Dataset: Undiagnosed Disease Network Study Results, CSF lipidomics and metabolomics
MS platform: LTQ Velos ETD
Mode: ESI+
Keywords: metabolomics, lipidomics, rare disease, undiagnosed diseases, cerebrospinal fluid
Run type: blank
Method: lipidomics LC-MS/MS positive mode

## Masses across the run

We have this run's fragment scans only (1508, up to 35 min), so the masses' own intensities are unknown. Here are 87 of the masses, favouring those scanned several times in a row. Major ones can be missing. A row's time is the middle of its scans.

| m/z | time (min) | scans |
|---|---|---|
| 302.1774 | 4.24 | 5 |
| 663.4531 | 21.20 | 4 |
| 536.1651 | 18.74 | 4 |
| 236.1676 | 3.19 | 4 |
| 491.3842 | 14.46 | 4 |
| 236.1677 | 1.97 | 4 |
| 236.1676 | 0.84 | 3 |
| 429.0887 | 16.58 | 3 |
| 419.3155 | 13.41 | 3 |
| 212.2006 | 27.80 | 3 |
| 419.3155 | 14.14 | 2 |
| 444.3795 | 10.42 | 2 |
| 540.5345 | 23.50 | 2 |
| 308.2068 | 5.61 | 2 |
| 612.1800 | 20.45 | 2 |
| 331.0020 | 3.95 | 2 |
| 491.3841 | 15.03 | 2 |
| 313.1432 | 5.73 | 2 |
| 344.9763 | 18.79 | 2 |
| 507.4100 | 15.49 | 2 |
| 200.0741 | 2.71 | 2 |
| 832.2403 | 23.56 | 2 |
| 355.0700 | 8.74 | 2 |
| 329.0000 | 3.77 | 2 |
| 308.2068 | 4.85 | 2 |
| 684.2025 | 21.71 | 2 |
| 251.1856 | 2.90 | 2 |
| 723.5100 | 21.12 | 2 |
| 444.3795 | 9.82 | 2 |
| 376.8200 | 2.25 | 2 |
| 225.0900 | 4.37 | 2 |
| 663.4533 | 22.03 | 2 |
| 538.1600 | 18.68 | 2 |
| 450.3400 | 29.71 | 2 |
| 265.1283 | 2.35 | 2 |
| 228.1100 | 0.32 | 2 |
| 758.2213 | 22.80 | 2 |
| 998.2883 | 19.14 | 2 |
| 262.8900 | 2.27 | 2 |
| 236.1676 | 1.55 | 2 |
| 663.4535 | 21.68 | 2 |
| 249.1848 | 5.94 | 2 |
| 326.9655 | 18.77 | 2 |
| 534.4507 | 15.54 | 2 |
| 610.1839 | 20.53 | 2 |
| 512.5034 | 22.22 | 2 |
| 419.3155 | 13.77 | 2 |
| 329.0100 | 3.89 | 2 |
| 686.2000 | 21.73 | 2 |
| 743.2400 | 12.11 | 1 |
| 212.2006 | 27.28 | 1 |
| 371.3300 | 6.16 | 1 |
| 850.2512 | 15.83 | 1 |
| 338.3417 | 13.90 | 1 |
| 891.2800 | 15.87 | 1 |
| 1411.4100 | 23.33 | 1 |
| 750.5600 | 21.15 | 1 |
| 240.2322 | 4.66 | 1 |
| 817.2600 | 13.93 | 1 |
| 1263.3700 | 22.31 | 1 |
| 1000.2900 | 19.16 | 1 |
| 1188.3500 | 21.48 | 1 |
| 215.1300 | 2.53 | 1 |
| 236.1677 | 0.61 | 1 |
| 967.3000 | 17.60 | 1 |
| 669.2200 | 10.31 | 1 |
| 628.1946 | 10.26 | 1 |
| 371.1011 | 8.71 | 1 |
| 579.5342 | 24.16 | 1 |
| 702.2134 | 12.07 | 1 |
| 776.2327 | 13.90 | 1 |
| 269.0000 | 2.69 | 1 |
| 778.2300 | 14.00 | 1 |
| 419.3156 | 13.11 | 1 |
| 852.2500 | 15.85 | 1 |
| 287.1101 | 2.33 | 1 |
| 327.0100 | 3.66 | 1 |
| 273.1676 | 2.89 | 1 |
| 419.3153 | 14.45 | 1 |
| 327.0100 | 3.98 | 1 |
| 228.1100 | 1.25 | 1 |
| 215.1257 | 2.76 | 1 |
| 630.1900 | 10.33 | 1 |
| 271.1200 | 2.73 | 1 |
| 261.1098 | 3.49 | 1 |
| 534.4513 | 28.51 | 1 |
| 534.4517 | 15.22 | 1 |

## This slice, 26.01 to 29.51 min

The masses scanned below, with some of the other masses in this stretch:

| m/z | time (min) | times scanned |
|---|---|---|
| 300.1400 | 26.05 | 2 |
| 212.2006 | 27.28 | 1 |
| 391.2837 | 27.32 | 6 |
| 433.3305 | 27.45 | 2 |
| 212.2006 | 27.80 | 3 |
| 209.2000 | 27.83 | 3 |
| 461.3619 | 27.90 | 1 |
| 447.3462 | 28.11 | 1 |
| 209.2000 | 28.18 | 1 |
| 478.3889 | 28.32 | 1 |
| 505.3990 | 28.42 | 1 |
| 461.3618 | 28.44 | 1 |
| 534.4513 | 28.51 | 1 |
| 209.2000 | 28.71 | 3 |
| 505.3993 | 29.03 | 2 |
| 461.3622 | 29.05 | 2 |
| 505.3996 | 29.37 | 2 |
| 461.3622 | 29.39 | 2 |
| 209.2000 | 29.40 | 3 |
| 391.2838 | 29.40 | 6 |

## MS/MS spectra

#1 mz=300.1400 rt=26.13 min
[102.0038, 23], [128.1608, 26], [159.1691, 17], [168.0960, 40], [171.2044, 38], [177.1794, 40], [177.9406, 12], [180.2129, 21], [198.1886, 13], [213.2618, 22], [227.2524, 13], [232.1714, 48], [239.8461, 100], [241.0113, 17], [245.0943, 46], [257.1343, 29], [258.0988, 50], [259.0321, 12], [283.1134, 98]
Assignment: Losses from the precursor: NH3 to 283.1134, HNCO to 257.1343, C5H8O4 to 168.0960.

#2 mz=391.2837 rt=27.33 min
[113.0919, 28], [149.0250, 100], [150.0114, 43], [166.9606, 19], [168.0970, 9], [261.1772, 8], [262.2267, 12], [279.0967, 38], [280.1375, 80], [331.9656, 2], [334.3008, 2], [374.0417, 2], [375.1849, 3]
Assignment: Tentative composition C24H39O4+. Much of the strong signal is not assigned to this ion.

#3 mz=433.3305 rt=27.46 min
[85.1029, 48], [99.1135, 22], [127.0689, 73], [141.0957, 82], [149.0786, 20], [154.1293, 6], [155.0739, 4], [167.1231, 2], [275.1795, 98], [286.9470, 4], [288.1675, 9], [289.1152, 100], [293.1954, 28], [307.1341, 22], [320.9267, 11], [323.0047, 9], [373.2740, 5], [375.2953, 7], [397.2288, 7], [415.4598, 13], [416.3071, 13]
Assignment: Losses from the precursor: NH3 to 416.3071. Small ions: 85.1029 C6H13+.

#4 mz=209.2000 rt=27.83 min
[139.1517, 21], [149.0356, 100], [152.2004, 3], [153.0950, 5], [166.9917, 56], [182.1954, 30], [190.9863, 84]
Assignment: The ion is C13H25N2+. This scan alone may not settle the call. Much of the strong signal is not assigned to this ion.

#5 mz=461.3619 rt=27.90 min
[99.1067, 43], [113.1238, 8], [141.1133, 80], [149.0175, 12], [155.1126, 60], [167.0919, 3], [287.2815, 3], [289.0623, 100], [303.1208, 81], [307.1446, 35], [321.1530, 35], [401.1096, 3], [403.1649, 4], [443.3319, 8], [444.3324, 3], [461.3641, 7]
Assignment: Tentative composition C29H49O4+. Another ion of the same compound would help confirm this. Much of the strong signal is not assigned to this ion.

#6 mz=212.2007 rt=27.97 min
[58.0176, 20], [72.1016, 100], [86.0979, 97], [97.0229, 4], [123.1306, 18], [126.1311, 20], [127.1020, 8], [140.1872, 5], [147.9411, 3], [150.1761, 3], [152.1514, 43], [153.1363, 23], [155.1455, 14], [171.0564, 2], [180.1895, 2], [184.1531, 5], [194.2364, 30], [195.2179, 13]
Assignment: Tentative composition C13H26NO+. This scan alone may not settle the call. Much of the strong signal is not assigned to this ion.

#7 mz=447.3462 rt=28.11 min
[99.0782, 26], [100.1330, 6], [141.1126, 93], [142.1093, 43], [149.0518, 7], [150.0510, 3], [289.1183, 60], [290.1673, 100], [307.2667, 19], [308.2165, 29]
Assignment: Tentative composition C28H47O4+. This scan alone may not settle the call. Much of the strong signal is not assigned to this ion.

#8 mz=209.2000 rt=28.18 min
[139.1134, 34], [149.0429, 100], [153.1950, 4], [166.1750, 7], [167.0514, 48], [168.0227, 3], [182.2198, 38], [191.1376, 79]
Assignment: The ion is C13H25N2+. This scan alone may not settle the call. Much of the strong signal is not assigned to this ion.

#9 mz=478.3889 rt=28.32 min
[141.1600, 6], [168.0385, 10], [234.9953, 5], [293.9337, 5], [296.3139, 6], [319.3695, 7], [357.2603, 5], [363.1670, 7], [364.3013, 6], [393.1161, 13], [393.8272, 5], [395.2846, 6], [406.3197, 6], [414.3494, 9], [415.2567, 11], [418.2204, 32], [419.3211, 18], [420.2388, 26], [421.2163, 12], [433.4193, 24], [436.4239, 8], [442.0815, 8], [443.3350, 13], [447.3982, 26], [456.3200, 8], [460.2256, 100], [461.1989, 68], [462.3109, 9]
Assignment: Tentative composition C29H52NO4+. This scan alone may not settle the call. Much of the strong signal is not assigned to this ion.

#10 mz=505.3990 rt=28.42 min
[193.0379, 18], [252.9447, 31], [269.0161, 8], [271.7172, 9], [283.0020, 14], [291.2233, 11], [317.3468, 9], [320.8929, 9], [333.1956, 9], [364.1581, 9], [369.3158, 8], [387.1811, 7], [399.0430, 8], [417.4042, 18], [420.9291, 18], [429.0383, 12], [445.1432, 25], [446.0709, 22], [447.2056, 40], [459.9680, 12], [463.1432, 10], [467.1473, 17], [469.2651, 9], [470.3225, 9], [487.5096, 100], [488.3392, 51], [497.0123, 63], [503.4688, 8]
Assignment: Tentative composition C30H53N2O4+. This scan alone may not settle the call. Much of the strong signal is not assigned to this ion.

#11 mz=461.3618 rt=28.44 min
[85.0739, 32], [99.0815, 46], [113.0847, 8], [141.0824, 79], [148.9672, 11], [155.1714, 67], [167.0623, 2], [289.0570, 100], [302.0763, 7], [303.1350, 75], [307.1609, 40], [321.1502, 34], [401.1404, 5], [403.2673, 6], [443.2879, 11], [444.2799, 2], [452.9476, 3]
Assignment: Tentative composition C29H49O4+. This scan alone may not settle the call. Much of the strong signal is not assigned to this ion.

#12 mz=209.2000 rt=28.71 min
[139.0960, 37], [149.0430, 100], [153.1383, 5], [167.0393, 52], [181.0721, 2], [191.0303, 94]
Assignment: Tentative composition C13H25N2+. This scan alone may not settle the call. Much of the strong signal is not assigned to this ion.

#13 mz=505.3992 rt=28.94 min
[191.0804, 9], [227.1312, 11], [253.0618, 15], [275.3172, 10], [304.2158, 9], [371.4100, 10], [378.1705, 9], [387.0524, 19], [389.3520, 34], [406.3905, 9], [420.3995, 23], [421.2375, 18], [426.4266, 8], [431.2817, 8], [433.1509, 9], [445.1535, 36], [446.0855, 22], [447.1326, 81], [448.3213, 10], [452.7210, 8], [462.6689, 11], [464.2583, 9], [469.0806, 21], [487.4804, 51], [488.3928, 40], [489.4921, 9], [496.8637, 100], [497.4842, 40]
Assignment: Tentative composition C30H53N2O4+. This scan alone may not settle the call.

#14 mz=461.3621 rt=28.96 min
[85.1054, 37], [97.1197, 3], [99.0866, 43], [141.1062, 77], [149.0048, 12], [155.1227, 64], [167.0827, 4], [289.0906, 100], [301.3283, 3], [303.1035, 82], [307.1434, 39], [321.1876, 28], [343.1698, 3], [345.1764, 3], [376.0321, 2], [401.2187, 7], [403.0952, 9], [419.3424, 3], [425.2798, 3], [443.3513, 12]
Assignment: Losses from the precursor: H2O to 443.3513. Tentative composition C29H49O4+. Another ion of the same compound would help confirm this. Much of the strong signal is not assigned to this ion.

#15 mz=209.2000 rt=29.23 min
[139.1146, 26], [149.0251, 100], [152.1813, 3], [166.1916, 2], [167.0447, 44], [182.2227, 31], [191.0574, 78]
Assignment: Tentative composition C13H25N2+. This scan alone may not settle the call. Much of the strong signal is not assigned to this ion.

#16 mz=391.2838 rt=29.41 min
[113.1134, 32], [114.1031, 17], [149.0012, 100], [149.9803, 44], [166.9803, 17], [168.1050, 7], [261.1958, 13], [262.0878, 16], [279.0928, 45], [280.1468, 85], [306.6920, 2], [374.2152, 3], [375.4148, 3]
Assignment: Tentative composition C24H39O4+. This scan alone may not settle the call. Much of the strong signal is not assigned to this ion.

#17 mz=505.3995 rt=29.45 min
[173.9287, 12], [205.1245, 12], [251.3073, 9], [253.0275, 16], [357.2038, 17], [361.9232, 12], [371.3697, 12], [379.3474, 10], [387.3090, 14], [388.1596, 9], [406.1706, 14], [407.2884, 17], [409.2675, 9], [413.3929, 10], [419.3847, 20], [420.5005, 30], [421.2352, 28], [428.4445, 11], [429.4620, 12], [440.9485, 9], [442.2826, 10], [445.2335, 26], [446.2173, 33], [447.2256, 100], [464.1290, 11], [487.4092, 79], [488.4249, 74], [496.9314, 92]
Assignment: Tentative composition C30H53N2O4+. This scan alone may not settle the call.

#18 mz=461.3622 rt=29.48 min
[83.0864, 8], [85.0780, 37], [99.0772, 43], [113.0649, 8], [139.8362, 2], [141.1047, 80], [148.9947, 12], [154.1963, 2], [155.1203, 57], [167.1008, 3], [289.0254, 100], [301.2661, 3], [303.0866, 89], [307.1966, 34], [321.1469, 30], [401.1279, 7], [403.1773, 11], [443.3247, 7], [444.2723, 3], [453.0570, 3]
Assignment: Tentative composition C29H49O4+. This scan alone may not settle the call. Much of the strong signal is not assigned to this ion.

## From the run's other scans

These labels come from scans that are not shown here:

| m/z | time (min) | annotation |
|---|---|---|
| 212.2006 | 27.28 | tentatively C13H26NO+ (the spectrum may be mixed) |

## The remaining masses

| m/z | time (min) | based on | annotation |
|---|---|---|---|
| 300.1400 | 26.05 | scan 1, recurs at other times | not assigned (perhaps background, or a peak's tail) |
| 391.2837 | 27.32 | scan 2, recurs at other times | tentatively C24H39O4+ (the spectrum may be mixed) (perhaps background, or a peak's tail) |
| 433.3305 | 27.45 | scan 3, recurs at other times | not assigned (perhaps background, or a peak's tail) |
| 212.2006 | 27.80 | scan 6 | tentatively C13H26NO+ (the spectrum may be mixed) |
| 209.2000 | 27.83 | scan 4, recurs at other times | probably C13H25N2+ (the spectrum may be mixed) (perhaps background, or a peak's tail) |
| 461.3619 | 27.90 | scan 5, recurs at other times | tentatively C29H49O4+ (the spectrum may be mixed) (perhaps background, or a peak's tail) |
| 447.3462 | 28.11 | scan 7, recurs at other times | tentatively C28H47O4+ (the spectrum may be mixed) (perhaps background, or a peak's tail) |
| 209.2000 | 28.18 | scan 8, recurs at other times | probably C13H25N2+ (the spectrum may be mixed) (perhaps background, or a peak's tail) |
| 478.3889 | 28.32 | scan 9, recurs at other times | tentatively C29H52NO4+ (the spectrum may be mixed) (perhaps background, or a peak's tail) |
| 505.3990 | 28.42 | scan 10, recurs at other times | tentatively C30H53N2O4+ (the spectrum may be mixed) (perhaps background, or a peak's tail) |
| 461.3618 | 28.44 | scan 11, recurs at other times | tentatively C29H49O4+ (the spectrum may be mixed) (perhaps background, or a peak's tail) |
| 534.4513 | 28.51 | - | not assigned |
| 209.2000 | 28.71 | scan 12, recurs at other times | tentatively C13H25N2+ (the spectrum may be mixed) (perhaps background, or a peak's tail) |
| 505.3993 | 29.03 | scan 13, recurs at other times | tentatively C30H53N2O4+ (perhaps background, or a peak's tail) |
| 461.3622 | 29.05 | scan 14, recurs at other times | tentatively C29H49O4+ (the spectrum may be mixed) (perhaps background, or a peak's tail) |
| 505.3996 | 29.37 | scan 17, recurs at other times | tentatively C30H53N2O4+ (perhaps background, or a peak's tail) |
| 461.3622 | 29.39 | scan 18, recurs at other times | tentatively C29H49O4+ (the spectrum may be mixed) (perhaps background, or a peak's tail) |
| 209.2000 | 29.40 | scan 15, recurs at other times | tentatively C13H25N2+ (the spectrum may be mixed) (perhaps background, or a peak's tail) |
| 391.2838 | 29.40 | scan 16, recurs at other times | tentatively C24H39O4+ (the spectrum may be mixed) (perhaps background, or a peak's tail) |